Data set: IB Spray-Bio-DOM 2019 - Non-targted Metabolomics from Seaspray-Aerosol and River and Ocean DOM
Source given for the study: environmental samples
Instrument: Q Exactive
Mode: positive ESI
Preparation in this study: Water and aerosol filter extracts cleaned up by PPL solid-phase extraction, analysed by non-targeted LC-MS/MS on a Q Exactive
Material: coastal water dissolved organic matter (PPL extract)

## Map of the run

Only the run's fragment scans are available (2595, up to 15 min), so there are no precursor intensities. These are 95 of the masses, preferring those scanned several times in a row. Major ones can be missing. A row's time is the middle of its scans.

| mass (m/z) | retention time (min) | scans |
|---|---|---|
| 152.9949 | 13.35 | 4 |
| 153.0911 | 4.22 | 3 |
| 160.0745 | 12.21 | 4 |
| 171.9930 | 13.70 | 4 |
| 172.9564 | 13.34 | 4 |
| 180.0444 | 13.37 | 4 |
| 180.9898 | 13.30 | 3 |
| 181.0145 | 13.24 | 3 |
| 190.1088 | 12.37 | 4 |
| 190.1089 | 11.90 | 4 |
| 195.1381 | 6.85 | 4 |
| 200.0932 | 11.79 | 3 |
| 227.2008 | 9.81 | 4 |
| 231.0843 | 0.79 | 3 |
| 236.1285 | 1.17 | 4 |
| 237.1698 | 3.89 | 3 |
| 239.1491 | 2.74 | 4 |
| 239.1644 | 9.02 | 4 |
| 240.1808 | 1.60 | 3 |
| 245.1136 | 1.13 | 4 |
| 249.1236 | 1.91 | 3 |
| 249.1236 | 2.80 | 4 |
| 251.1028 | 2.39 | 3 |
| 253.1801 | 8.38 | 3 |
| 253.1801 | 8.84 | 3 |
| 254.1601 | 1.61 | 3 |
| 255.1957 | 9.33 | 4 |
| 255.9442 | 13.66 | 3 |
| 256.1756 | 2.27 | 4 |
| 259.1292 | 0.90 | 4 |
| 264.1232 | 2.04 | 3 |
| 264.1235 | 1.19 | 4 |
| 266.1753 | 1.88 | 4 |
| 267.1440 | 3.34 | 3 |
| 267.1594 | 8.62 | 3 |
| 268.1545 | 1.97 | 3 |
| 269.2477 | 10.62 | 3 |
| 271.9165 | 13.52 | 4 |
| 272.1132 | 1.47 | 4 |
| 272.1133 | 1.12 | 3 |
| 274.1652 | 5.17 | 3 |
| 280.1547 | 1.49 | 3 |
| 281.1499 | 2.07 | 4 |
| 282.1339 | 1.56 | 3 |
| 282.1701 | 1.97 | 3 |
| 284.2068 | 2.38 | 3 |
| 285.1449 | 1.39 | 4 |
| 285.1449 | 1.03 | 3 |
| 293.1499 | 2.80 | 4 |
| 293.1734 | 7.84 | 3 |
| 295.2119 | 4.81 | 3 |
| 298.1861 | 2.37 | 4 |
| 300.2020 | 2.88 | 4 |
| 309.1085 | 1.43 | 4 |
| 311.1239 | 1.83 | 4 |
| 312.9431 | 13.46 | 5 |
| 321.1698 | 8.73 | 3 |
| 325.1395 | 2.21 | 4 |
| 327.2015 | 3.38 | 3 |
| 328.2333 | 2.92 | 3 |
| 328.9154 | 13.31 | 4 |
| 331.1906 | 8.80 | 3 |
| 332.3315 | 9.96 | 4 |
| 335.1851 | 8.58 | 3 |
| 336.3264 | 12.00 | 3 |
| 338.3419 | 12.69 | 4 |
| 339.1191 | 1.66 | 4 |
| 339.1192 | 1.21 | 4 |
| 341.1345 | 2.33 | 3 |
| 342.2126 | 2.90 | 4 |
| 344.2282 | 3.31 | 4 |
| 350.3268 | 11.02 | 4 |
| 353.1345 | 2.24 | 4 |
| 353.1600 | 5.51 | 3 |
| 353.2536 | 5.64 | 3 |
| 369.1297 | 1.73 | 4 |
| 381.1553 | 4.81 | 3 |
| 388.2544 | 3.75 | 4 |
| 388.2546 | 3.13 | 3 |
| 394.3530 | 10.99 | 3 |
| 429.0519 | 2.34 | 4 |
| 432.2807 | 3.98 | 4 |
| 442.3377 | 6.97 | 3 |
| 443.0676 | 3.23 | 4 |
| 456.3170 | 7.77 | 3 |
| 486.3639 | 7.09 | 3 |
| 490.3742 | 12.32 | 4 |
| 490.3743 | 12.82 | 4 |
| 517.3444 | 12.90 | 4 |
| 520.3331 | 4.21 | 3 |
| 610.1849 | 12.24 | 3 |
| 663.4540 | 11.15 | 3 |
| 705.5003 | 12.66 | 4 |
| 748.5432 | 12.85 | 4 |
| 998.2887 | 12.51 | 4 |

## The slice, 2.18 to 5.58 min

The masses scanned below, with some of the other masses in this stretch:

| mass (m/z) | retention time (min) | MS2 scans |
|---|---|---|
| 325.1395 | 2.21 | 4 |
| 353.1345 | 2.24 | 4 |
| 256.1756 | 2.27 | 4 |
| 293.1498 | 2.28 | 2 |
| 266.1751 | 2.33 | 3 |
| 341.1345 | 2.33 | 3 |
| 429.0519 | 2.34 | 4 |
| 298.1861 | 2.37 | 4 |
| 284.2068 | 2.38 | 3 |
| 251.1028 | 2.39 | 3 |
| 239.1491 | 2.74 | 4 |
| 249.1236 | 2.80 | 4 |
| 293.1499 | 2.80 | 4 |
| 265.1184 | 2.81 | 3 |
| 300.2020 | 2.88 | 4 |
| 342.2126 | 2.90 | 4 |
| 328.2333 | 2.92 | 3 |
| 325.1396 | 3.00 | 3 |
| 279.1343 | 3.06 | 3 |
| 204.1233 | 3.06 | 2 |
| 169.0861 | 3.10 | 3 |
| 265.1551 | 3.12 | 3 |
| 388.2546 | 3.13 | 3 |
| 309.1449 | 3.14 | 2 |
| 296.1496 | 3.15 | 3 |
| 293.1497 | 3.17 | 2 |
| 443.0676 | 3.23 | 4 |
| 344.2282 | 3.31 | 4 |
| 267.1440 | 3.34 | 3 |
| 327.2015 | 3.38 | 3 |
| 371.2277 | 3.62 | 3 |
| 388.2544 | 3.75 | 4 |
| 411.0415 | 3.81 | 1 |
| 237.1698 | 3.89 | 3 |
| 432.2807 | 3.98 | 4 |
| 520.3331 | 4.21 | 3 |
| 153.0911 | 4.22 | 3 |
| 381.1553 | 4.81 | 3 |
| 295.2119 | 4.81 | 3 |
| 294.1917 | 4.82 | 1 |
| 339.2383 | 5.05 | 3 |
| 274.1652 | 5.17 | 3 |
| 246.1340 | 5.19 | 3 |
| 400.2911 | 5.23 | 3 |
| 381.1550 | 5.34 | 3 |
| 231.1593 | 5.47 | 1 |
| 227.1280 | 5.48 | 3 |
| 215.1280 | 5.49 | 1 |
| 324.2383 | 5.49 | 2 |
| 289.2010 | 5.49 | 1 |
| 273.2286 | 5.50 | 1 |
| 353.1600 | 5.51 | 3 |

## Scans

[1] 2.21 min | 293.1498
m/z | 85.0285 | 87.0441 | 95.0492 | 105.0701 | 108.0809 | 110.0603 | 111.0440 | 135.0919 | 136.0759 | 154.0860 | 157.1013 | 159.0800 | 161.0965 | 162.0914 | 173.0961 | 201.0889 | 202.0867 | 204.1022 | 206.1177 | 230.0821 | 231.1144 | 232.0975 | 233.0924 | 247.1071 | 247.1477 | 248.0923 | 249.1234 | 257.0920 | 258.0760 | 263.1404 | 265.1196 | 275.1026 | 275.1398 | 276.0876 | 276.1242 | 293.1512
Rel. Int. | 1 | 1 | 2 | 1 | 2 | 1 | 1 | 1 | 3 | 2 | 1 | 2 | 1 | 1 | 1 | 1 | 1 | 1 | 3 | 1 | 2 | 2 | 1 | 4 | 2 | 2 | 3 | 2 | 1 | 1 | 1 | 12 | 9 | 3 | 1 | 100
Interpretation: Best ion formula, uncertain: C15H21N2O4+.
Annotated peaks: m/z 85.0285 C4H5O2+ | m/z 87.0441 C4H7O2+ | m/z 95.0492 C6H7O+ | m/z 105.0701 C8H9+ | m/z 108.0809 C7H10N+ | m/z 110.0603 C6H8NO+ | m/z 111.0440 C6H7O2+ | m/z 135.0919 C8H11N2+ | m/z 136.0759 C8H10NO+ | m/z 154.0860 C8H12NO2+ | m/z 157.1013 C12H13+ | m/z 159.0800 C11H11O+ | m/z 161.0965 C11H13O+ | m/z 162.0914 C10H12NO+ | m/z 173.0961 C12H13O+ | m/z 202.0867 C12H12NO2+ | m/z 204.1022 C12H14NO2+ | m/z 206.1177 C12H16NO2+ | m/z 230.0821 C13H12NO3+ | m/z 232.0975 C13H14NO3+ | m/z 233.0924 C12H13N2O3+ | m/z 247.1071 C13H15N2O3+ | m/z 248.0923 C13H14NO4+ | m/z 249.1234 C13H17N2O3+ | m/z 275.1398 C15H19N2O3+ | m/z 276.1242 C15H18NO4+ | m/z 293.1512 C15H21N2O4+ precursor

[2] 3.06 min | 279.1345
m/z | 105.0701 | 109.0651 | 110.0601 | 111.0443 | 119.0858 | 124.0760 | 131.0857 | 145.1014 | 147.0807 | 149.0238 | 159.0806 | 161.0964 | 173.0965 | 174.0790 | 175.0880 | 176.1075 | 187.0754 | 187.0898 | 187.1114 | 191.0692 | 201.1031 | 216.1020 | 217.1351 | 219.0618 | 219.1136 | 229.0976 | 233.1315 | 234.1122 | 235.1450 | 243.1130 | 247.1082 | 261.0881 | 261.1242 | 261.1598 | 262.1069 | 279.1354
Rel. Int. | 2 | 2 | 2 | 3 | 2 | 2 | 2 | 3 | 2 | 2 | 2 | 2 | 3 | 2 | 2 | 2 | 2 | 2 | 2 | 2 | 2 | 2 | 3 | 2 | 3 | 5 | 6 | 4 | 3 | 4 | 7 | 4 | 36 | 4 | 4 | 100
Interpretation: Ion formula C14H19N2O4+; adduct and structure open.
Annotated peaks: m/z 105.0701 C8H9+ | m/z 109.0651 C7H9O+ | m/z 110.0601 C6H8NO+ | m/z 111.0443 C6H7O2+ | m/z 119.0858 C9H11+ | m/z 124.0760 C7H10NO+ | m/z 131.0857 C10H11+ | m/z 145.1014 C11H13+ | m/z 147.0807 C10H11O+ | m/z 149.0238 C8H5O3+ | m/z 159.0806 C11H11O+ | m/z 161.0964 C11H13O+ | m/z 173.0965 C12H13O+ | m/z 176.1075 C11H14NO+ | m/z 187.0754 C12H11O2+ | m/z 187.1114 C13H15O+ | m/z 201.1031 C12H13N2O+ | m/z 216.1020 C13H14NO2+ | m/z 219.1136 C12H15N2O2+ | m/z 229.0976 C13H13N2O2+ | m/z 234.1122 C13H16NO3+ | m/z 235.1450 C13H19N2O2+ | m/z 243.1130 C14H15N2O2+ | m/z 247.1082 C13H15N2O3+ | m/z 261.1242 C14H17N2O3+ | m/z 262.1069 C14H16NO4+ | m/z 279.1354 C14H19N2O4+ precursor

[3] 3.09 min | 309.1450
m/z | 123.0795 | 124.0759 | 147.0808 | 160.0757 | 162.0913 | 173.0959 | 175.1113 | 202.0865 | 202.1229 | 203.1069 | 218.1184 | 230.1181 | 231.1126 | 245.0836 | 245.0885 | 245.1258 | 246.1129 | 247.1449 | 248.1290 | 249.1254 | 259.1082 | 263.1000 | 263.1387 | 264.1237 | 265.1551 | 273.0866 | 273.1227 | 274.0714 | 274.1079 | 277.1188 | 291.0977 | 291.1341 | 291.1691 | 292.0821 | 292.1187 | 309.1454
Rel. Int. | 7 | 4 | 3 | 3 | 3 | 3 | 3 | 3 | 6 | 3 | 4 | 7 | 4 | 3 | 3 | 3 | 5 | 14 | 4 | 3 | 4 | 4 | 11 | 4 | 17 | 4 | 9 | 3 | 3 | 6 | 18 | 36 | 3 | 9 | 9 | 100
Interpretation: Ion formula C15H21N2O5+; adduct and structure open.
Annotated peaks: m/z 124.0759 C7H10NO+ | m/z 147.0808 C10H11O+ | m/z 160.0757 C10H10NO+ | m/z 162.0913 C10H12NO+ | m/z 173.0959 C12H13O+ | m/z 175.1113 C12H15O+ | m/z 202.0865 C12H12NO2+ | m/z 202.1229 C13H16NO+ | m/z 203.1069 C13H15O2+ | m/z 218.1184 C13H16NO2+ | m/z 230.1181 C14H16NO2+ | m/z 231.1126 C13H15N2O2+ | m/z 246.1129 C14H16NO3+ | m/z 247.1449 C14H19N2O2+ | m/z 248.1290 C14H18NO3+ | m/z 259.1082 C14H15N2O3+ | m/z 263.1387 C14H19N2O3+ | m/z 264.1237 C14H18NO4+ | m/z 265.1551 C14H21N2O3+ | m/z 273.1227 C15H17N2O3+ | m/z 274.1079 C15H16NO4+ | m/z 277.1188 C14H17N2O4+ | m/z 291.1341 C15H19N2O4+ | m/z 292.1187 C15H18NO5+ | m/z 309.1454 C15H21N2O5+ precursor

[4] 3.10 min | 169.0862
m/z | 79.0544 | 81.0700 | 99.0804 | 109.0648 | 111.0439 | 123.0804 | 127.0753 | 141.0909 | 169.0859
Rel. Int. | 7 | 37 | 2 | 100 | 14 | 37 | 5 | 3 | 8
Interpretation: Ion formula C9H13O3+; adduct and structure open.
Annotated peaks: m/z 79.0544 C6H7+ | m/z 81.0700 C6H9+ | m/z 109.0648 C7H9O+ | m/z 111.0439 C6H7O2+ | m/z 123.0804 C8H11O+ | m/z 127.0753 C7H11O2+ | m/z 169.0859 C9H13O3+ precursor

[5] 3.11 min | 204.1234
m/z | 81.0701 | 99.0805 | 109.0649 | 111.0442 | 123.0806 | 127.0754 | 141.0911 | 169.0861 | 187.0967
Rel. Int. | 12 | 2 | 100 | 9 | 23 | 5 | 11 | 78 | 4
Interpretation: Ion formula C9H18NO4+; adduct and structure open. Likely class: Lactones.
Annotated peaks: m/z 81.0701 C6H9+ | m/z 109.0649 C7H9O+ | m/z 111.0442 C6H7O2+ | m/z 123.0806 C8H11O+ | m/z 127.0754 C7H11O2+ | m/z 141.0911 C8H13O2+ | m/z 169.0861 C9H13O3+

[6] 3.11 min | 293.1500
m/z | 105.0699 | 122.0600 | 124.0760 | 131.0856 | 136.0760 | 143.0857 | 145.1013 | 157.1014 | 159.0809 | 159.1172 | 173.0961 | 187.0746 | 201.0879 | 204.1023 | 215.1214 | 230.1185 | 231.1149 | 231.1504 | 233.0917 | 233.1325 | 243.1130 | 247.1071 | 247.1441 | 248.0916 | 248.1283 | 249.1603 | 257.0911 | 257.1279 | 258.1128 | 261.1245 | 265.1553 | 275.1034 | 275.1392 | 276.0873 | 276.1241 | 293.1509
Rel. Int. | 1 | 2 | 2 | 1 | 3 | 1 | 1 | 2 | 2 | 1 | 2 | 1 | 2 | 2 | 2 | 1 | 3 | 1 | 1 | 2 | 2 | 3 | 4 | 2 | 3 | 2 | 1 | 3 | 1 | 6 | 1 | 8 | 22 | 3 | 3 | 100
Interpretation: Ion formula C15H21N2O4+; adduct and structure open.
Annotated peaks: m/z 105.0699 C8H9+ | m/z 122.0600 C7H8NO+ | m/z 124.0760 C7H10NO+ | m/z 131.0856 C10H11+ | m/z 136.0760 C8H10NO+ | m/z 143.0857 C11H11+ | m/z 145.1013 C11H13+ | m/z 157.1014 C12H13+ | m/z 159.0809 C11H11O+ | m/z 159.1172 C12H15+ | m/z 173.0961 C12H13O+ | m/z 187.0746 C12H11O2+ | m/z 201.0879 C8H13N2O4+ | m/z 204.1023 C12H14NO2+ | m/z 230.1185 C14H16NO2+ | m/z 231.1504 C14H19N2O+ | m/z 233.0917 C12H13N2O3+ | m/z 243.1130 C14H15N2O2+ | m/z 247.1071 C13H15N2O3+ | m/z 247.1441 C14H19N2O2+ | m/z 248.0916 C13H14NO4+ | m/z 248.1283 C14H18NO3+ | m/z 249.1603 C14H21N2O2+ | m/z 257.1279 C15H17N2O2+ | m/z 258.1128 C15H16NO3+ | m/z 261.1245 C14H17N2O3+ | m/z 265.1553 C14H21N2O3+ | m/z 275.1392 C15H19N2O3+ | m/z 276.1241 C15H18NO4+ | m/z 293.1509 C15H21N2O4+ precursor

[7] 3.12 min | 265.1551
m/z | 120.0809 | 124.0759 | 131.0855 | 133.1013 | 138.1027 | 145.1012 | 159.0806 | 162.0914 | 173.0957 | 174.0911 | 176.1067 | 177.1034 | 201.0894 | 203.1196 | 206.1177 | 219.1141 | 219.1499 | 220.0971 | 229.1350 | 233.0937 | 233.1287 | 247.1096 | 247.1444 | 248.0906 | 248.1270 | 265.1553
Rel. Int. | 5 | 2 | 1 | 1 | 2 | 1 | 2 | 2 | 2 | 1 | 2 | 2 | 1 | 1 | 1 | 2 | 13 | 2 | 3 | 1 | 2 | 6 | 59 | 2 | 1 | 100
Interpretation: Ion formula C14H21N2O3+; adduct and structure open.
Annotated peaks: m/z 120.0809 C8H10N+ | m/z 219.1499 C13H19N2O+ | m/z 247.1444 C14H19N2O2+ | m/z 265.1553 C14H21N2O3+ precursor

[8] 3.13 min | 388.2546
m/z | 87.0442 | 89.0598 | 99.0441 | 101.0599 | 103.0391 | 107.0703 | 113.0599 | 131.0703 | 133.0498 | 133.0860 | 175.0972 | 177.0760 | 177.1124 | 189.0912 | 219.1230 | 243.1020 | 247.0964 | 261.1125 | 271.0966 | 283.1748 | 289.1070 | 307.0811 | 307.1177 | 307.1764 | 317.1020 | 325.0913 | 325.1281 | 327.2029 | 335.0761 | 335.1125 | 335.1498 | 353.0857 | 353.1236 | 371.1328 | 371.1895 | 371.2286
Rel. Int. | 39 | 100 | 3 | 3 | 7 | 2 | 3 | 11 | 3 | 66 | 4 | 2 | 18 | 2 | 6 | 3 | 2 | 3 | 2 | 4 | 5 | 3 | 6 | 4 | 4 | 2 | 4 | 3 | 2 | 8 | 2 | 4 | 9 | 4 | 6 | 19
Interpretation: [M+NH4]+ of C16H34O9: Octaethylene glycol, OCCOCCOCCOCCOCCOCCOCCOCCO, or an isomer much like it. Likely class: Organooxygen compounds.
Annotated peaks: m/z 87.0442 C4H7O2+ | m/z 89.0598 C4H9O2+ | m/z 103.0391 C4H7O3+ | m/z 131.0703 C6H11O3+ | m/z 133.0860 C6H13O3+ | m/z 175.0972 C8H15O4+ | m/z 177.1124 C8H17O4+ | m/z 371.2286 C16H35O9+
Possible structures for C16H34O9 [M+NH4]+ (probability): Octaethylene glycol, OCCOCCOCCOCCOCCOCCOCCOCCO (35%) | not listed (65%)

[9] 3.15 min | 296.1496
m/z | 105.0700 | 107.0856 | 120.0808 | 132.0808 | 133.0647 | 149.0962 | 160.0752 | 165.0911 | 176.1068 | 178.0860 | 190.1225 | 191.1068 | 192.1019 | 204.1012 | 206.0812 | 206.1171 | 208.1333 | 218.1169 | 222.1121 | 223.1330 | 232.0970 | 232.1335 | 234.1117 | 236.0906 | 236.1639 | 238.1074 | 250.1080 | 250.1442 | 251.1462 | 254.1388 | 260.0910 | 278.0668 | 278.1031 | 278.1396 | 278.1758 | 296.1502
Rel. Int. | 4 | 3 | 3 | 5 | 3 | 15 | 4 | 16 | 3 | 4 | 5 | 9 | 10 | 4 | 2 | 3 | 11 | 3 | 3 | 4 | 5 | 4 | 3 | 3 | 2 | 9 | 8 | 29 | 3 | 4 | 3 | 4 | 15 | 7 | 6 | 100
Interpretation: Likely formula C15H21NO5 ([M+H]+, ion C15H22NO5+).
Annotated peaks: m/z 105.0700 C8H9+ | m/z 107.0856 C8H11+ | m/z 120.0808 C8H10N+ | m/z 132.0808 C9H10N+ | m/z 133.0647 C9H9O+ | m/z 149.0962 C10H13O+ | m/z 160.0752 C10H10NO+ | m/z 165.0911 C10H13O2+ | m/z 176.1068 C11H14NO+ | m/z 178.0860 C10H12NO2+ | m/z 190.1225 C12H16NO+ | m/z 191.1068 C12H15O2+ | m/z 192.1019 C11H14NO2+ | m/z 204.1012 C12H14NO2+ | m/z 206.0812 C11H12NO3+ | m/z 206.1171 C12H16NO2+ | m/z 208.1333 C12H18NO2+ | m/z 218.1169 C13H16NO2+ | m/z 222.1121 C12H16NO3+ | m/z 223.1330 C13H19O3+ | m/z 232.0970 C13H14NO3+ | m/z 232.1335 C14H18NO2+ | m/z 238.1074 C12H16NO4+ | m/z 250.1080 C13H16NO4+ | m/z 250.1442 C14H20NO3+ | m/z 254.1388 C13H20NO4+ | m/z 278.1396 C15H20NO4+ | m/z 296.1502 C15H22NO5+ precursor

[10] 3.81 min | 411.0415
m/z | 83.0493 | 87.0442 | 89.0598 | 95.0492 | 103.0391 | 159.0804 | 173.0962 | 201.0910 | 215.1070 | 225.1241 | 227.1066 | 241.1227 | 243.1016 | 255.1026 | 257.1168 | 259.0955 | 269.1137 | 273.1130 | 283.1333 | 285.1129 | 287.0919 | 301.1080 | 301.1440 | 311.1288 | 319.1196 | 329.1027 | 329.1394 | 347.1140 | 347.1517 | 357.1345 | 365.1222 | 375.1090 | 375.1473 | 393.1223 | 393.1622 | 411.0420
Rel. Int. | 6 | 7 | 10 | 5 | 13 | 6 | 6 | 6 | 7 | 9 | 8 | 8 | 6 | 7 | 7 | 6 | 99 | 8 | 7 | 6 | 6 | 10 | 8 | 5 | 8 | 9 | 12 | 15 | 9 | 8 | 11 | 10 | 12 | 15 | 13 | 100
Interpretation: Fragments with one fitting formula: 103.0391 C4H7O3+, 95.0492 C6H7O+, 89.0598 C4H9O2+, 87.0442 C4H7O2+, 83.0493 C5H7O+.

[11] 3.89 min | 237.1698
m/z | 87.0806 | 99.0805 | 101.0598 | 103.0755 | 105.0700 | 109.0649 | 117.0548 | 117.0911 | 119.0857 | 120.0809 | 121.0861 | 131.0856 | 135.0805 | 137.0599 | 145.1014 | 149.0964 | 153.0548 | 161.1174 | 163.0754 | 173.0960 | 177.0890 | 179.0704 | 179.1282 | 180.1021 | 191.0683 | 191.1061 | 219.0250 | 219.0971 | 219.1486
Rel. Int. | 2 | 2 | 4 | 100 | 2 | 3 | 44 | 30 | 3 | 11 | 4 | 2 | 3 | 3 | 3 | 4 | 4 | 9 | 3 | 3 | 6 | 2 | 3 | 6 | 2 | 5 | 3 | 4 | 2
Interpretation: Ranked ion formulas (unconfirmed): C11H25O5+ 0.56. Top candidate: [M+H]+ of C11H24O5. Under C11H25O5+: assigned product ions: 161.1174 C8H17O3+, 117.0911 C6H13O2+, 117.0548 C5H9O3+, 103.0755 C5H11O2+.

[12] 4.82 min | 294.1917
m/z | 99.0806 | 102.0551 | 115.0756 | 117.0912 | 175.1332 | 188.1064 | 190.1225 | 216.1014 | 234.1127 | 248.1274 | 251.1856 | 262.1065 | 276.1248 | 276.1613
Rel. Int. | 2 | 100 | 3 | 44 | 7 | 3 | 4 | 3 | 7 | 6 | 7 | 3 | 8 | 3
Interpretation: Best ion formula, uncertain: C13H28NO6+. This ion alone may not settle the call.
Annotated peaks: m/z 102.0551 C4H8NO2+ | m/z 117.0912 C6H13O2+ | m/z 175.1332 C9H19O3+ | m/z 251.1856 C12H27O5+

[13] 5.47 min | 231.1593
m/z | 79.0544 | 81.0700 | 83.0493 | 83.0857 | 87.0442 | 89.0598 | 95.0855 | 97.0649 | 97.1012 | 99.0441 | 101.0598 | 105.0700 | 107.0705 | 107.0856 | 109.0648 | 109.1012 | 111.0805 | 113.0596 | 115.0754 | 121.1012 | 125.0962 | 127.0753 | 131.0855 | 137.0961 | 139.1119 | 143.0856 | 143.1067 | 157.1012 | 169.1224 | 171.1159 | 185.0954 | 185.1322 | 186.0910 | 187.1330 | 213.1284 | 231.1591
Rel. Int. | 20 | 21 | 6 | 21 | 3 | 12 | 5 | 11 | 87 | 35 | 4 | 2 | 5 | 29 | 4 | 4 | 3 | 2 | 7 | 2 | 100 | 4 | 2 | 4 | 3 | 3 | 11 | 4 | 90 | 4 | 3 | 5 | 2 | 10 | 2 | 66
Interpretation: Ion formula C12H23O4+; adduct and structure open.
Annotated peaks: m/z 79.0544 C6H7+ | m/z 81.0700 C6H9+ | m/z 83.0493 C5H7O+ | m/z 83.0857 C6H11+ | m/z 89.0598 C4H9O2+ | m/z 95.0855 C7H11+ | m/z 97.0649 C6H9O+ | m/z 97.1012 C7H13+ | m/z 99.0441 C5H7O2+ | m/z 101.0598 C5H9O2+ | m/z 107.0705 C4H11O3+ | m/z 107.0856 C8H11+ | m/z 115.0754 C6H11O2+ | m/z 125.0962 C8H13O+ | m/z 127.0753 C7H11O2+ | m/z 137.0961 C9H13O+ | m/z 143.1067 C8H15O2+ | m/z 169.1224 C10H17O2+ | m/z 187.1330 C10H19O3+ | m/z 231.1591 C12H23O4+ precursor

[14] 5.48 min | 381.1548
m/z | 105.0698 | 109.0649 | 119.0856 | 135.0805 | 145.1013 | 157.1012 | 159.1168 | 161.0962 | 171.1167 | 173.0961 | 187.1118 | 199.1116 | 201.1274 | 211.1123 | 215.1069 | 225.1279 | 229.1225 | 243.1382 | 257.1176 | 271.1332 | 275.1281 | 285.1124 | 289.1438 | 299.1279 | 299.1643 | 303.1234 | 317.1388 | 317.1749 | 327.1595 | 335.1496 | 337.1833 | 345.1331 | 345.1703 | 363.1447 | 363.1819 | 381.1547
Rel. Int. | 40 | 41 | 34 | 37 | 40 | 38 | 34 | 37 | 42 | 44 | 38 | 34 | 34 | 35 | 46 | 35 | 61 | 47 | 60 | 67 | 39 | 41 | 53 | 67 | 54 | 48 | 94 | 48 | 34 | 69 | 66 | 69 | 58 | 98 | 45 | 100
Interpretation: Likely formula C19H24O8 ([M+H]+, ion C19H25O8+).
Annotated peaks: m/z 105.0698 C8H9+ | m/z 109.0649 C7H9O+ | m/z 119.0856 C9H11+ | m/z 135.0805 C9H11O+ | m/z 145.1013 C11H13+ | m/z 157.1012 C12H13+ | m/z 159.1168 C12H15+ | m/z 161.0962 C11H13O+ | m/z 171.1167 C13H15+ | m/z 173.0961 C12H13O+ | m/z 187.1118 C13H15O+ | m/z 199.1116 C14H15O+ | m/z 201.1274 C14H17O+ | m/z 211.1123 C15H15O+ | m/z 215.1069 C14H15O2+ | m/z 225.1279 C16H17O+ | m/z 229.1225 C15H17O2+ | m/z 243.1382 C16H19O2+ | m/z 257.1176 C16H17O3+ | m/z 271.1332 C17H19O3+ | m/z 275.1281 C16H19O4+ | m/z 285.1124 C17H17O4+ | m/z 289.1438 C17H21O4+ | m/z 299.1279 C18H19O4+ | m/z 303.1234 C17H19O5+ | m/z 317.1388 C18H21O5+ | m/z 335.1496 C18H23O6+ | m/z 345.1331 C19H21O6+ | m/z 363.1447 C19H23O7+ | m/z 381.1547 C19H25O8+ precursor

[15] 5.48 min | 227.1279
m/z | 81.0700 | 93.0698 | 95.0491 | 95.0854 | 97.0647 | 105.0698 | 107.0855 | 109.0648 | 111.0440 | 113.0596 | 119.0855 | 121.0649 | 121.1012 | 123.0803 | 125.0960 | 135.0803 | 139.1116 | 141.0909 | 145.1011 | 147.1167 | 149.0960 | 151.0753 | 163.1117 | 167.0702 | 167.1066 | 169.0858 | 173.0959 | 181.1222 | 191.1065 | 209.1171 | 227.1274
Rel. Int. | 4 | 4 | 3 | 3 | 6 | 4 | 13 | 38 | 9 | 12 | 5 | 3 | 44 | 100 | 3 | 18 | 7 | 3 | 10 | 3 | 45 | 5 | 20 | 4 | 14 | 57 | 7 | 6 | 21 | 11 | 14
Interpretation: Likely formula C12H18O4 ([M+H]+, ion C12H19O4+).
Annotated peaks: m/z 93.0698 C7H9+ | m/z 97.0647 C6H9O+ | m/z 107.0855 C8H11+ | m/z 109.0648 C7H9O+ | m/z 111.0440 C6H7O2+ | m/z 113.0596 C6H9O2+ | m/z 119.0855 C9H11+ | m/z 121.1012 C9H13+ | m/z 123.0803 C8H11O+ | m/z 135.0803 C9H11O+ | m/z 139.1116 C9H15O+ | m/z 145.1011 C11H13+ | m/z 149.0960 C10H13O+ | m/z 151.0753 C9H11O2+ | m/z 163.1117 C11H15O+ | m/z 167.1066 C10H15O2+ | m/z 169.0858 C9H13O3+ | m/z 173.0959 C12H13O+ | m/z 181.1222 C11H17O2+ | m/z 191.1065 C12H15O2+ | m/z 209.1171 C12H17O3+ | m/z 227.1274 C12H19O4+ precursor

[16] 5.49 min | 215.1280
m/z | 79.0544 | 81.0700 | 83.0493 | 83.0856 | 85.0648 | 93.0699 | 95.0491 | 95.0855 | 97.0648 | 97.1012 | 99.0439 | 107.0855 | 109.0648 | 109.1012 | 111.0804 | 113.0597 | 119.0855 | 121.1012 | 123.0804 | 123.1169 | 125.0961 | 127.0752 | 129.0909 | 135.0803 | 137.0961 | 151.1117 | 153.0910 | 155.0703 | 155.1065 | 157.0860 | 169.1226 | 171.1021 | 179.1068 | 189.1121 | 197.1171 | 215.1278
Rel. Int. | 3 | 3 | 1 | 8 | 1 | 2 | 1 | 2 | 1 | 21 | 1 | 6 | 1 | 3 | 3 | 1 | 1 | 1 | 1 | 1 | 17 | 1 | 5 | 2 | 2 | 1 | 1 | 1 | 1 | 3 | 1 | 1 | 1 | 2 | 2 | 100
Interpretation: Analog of Azelaic acid (O=C(O)CCCCCCCC(=O)O); mass difference +26.0157, +C2H2. That gives C11H18O4 ([M+H]+). Treat the relationship as a lead only.
Annotated peaks: m/z 79.0544 C6H7+ | m/z 81.0700 C6H9+ | m/z 83.0493 C5H7O+ | m/z 83.0856 C6H11+ | m/z 85.0648 C5H9O+ | m/z 93.0699 C7H9+ | m/z 95.0491 C6H7O+ | m/z 95.0855 C7H11+ | m/z 97.1012 C7H13+ | m/z 99.0439 C5H7O2+ | m/z 107.0855 C8H11+ | m/z 109.0648 C7H9O+ | m/z 109.1012 C8H13+ | m/z 111.0804 C7H11O+ | m/z 113.0597 C6H9O2+ | m/z 119.0855 C9H11+ | m/z 123.1169 C9H15+ | m/z 125.0961 C8H13O+ | m/z 135.0803 C9H11O+ | m/z 137.0961 C9H13O+ | m/z 151.1117 C10H15O+ | m/z 153.0910 C9H13O2+ | m/z 169.1226 C10H17O2+ | m/z 171.1021 C9H15O3+ | m/z 179.1068 C11H15O2+ | m/z 189.1121 C9H17O4+ | m/z 197.1171 C11H17O3+ | m/z 215.1278 C11H19O4+ precursor

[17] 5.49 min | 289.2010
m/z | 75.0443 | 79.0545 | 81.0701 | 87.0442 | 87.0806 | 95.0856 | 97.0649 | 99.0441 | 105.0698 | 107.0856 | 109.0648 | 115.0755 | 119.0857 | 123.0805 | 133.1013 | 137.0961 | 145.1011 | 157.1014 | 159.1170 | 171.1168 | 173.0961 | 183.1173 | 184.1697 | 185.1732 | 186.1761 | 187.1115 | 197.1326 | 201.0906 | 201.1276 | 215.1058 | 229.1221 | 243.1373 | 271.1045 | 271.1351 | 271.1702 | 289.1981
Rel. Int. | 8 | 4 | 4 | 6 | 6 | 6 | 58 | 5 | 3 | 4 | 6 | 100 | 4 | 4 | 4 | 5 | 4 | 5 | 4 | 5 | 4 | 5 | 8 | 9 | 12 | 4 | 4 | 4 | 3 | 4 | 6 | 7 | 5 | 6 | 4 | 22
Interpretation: Ion formula C15H29O5+; adduct and structure open.
Annotated peaks: m/z 75.0443 C3H7O2+ | m/z 87.0442 C4H7O2+ | m/z 87.0806 C5H11O+ | m/z 95.0856 C7H11+ | m/z 97.0649 C6H9O+ | m/z 99.0441 C5H7O2+ | m/z 107.0856 C8H11+ | m/z 109.0648 C7H9O+ | m/z 115.0755 C6H11O2+ | m/z 119.0857 C9H11+ | m/z 123.0805 C8H11O+ | m/z 137.0961 C9H13O+ | m/z 157.1014 C12H13+ | m/z 159.1170 C12H15+ | m/z 171.1168 C13H15+ | m/z 173.0961 C12H13O+ | m/z 187.1115 C13H15O+ | m/z 289.1981 C15H29O5+ precursor

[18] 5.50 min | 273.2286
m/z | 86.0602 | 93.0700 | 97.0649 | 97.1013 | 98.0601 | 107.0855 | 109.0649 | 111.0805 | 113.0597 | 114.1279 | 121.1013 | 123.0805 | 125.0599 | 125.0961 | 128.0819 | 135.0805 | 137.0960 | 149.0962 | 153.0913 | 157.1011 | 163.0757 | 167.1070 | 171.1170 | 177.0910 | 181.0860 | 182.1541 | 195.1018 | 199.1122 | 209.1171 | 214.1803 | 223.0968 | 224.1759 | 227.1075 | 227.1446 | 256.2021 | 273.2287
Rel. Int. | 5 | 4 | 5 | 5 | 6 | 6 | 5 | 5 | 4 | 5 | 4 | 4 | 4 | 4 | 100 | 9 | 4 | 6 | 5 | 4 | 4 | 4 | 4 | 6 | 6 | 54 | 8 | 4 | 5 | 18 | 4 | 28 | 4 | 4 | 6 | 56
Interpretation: Likely formula C13H28N4O2 ([M+H]+, ion C13H29N4O2+).
Annotated peaks: m/z 86.0602 C4H8NO+ | m/z 93.0700 C7H9+ | m/z 97.0649 C6H9O+ | m/z 97.1013 C7H13+ | m/z 98.0601 C5H8NO+ | m/z 107.0855 C8H11+ | m/z 109.0649 C7H9O+ | m/z 111.0805 C7H11O+ | m/z 113.0597 C6H9O2+ | m/z 114.1279 C7H16N+ | m/z 123.0805 C8H11O+ | m/z 125.0961 C8H13O+ | m/z 128.0819 C5H10N3O+ | m/z 135.0805 C9H11O+ | m/z 137.0960 C9H13O+ | m/z 149.0962 C10H13O+ | m/z 182.1541 C11H20NO+ | m/z 214.1803 C12H24NO2+ | m/z 224.1759 C12H22N3O+ | m/z 256.2021 C13H26N3O2+ | m/z 273.2287 C13H29N4O2+ precursor
Possible structures for C13H28N4O2 [M+H]+ (probability): 3-carbamimidamido-N-(2-methoxyheptyl)-2-methylpropanamide, CCCCCC(CNC(=O)C(C)CNC(=N)N)OC (20%) | CCCCCC(CNC(=O)C(C)CNC=NN)OC (17%) | not listed (63%)

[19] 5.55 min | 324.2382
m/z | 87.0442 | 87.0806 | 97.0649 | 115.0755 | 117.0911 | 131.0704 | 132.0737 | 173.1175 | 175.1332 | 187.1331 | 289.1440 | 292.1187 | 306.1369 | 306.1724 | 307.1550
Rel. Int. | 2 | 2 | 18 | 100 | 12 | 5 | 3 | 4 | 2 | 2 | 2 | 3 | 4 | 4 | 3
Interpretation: Likely formula C15H30O6 ([M+NH4]+, ion C15H34NO6+).
Annotated peaks: m/z 97.0649 C6H9O+ | m/z 115.0755 C6H11O2+ | m/z 117.0911 C6H13O2+ | m/z 131.0704 C6H11O3+ | m/z 173.1175 C9H17O3+

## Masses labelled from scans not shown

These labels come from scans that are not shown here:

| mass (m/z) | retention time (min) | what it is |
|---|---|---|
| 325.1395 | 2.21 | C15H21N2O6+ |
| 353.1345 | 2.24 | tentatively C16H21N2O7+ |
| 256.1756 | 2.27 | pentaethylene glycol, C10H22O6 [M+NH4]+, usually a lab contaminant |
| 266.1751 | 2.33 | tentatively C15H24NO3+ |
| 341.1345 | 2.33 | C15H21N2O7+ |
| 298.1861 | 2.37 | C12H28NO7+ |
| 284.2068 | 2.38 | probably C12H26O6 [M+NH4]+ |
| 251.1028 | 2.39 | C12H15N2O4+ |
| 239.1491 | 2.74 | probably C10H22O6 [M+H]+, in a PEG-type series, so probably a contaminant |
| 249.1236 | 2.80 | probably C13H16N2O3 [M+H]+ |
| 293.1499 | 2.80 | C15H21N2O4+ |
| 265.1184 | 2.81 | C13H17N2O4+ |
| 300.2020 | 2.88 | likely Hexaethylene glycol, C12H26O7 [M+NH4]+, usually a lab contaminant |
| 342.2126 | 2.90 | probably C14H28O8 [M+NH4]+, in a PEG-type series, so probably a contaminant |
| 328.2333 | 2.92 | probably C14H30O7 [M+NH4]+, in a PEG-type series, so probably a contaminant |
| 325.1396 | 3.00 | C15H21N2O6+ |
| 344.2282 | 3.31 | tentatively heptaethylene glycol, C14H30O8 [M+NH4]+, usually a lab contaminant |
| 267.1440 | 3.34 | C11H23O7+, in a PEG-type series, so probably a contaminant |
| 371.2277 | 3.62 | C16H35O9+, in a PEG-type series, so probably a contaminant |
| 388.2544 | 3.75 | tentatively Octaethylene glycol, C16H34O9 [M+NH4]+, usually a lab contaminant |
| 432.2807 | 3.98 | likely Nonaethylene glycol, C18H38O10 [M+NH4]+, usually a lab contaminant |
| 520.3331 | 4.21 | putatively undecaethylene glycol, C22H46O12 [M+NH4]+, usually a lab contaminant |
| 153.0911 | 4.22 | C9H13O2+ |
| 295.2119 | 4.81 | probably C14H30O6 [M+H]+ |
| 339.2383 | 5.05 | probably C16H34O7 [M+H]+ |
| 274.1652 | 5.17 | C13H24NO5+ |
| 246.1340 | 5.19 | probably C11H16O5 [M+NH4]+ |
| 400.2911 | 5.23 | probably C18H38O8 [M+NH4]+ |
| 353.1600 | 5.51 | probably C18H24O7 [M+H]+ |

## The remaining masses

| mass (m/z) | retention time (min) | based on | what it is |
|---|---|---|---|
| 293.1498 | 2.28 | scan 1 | tentatively C15H21N2O4+ |
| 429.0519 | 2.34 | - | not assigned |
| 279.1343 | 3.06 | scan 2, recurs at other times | C14H19N2O4+ (perhaps background, or a peak's tail) |
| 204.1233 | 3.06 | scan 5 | C9H18NO4+ |
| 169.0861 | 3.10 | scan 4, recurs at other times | C9H13O3+ (perhaps background, or a peak's tail) |
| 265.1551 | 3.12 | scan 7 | C14H21N2O3+ |
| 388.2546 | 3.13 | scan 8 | Octaethylene glycol or an isomer, C16H34O9 [M+NH4]+, usually a lab contaminant |
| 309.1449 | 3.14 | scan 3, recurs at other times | C15H21N2O5+ (perhaps background, or a peak's tail) |
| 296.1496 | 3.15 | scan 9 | probably C15H21NO5 [M+H]+ |
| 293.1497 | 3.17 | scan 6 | C15H21N2O4+ |
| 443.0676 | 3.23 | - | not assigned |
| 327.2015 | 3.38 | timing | probably [M+H]+ of the molecule that gives 344.2282 (tentatively heptaethylene glycol), usually a lab contaminant |
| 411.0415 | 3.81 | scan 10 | not assigned |
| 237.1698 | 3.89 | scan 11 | not assigned |
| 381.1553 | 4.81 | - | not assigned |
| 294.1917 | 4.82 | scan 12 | tentatively C13H28NO6+ |
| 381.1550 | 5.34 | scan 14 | probably C19H24O8 [M+H]+ |
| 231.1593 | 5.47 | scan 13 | C12H23O4+ |
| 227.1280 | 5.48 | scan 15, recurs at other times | probably C12H18O4 [M+H]+ (perhaps background, or a peak's tail) |
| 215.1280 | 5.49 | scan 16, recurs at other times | probably C11H18O4 [M+H]+ (perhaps background, or a peak's tail) |
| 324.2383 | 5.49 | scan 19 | probably C15H30O6 [M+NH4]+ |
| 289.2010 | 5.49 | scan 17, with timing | probably [M+H-H2O]+ of the molecule that gives 324.2383 (C15H30O6) |
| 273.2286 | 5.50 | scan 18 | probably C13H28N4O2 [M+H]+ |

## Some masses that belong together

- At 3.31 min, 2 masses probably come from one molecule, tentatively heptaethylene glycol (C14H30O8), usually a lab contaminant: 344.2282 [M+NH4]+ and 327.2015 [M+H]+.
- At 5.49 min, 2 masses probably come from one molecule, C15H30O6: 324.2383 [M+NH4]+ and 289.2010 [M+H-H2O]+.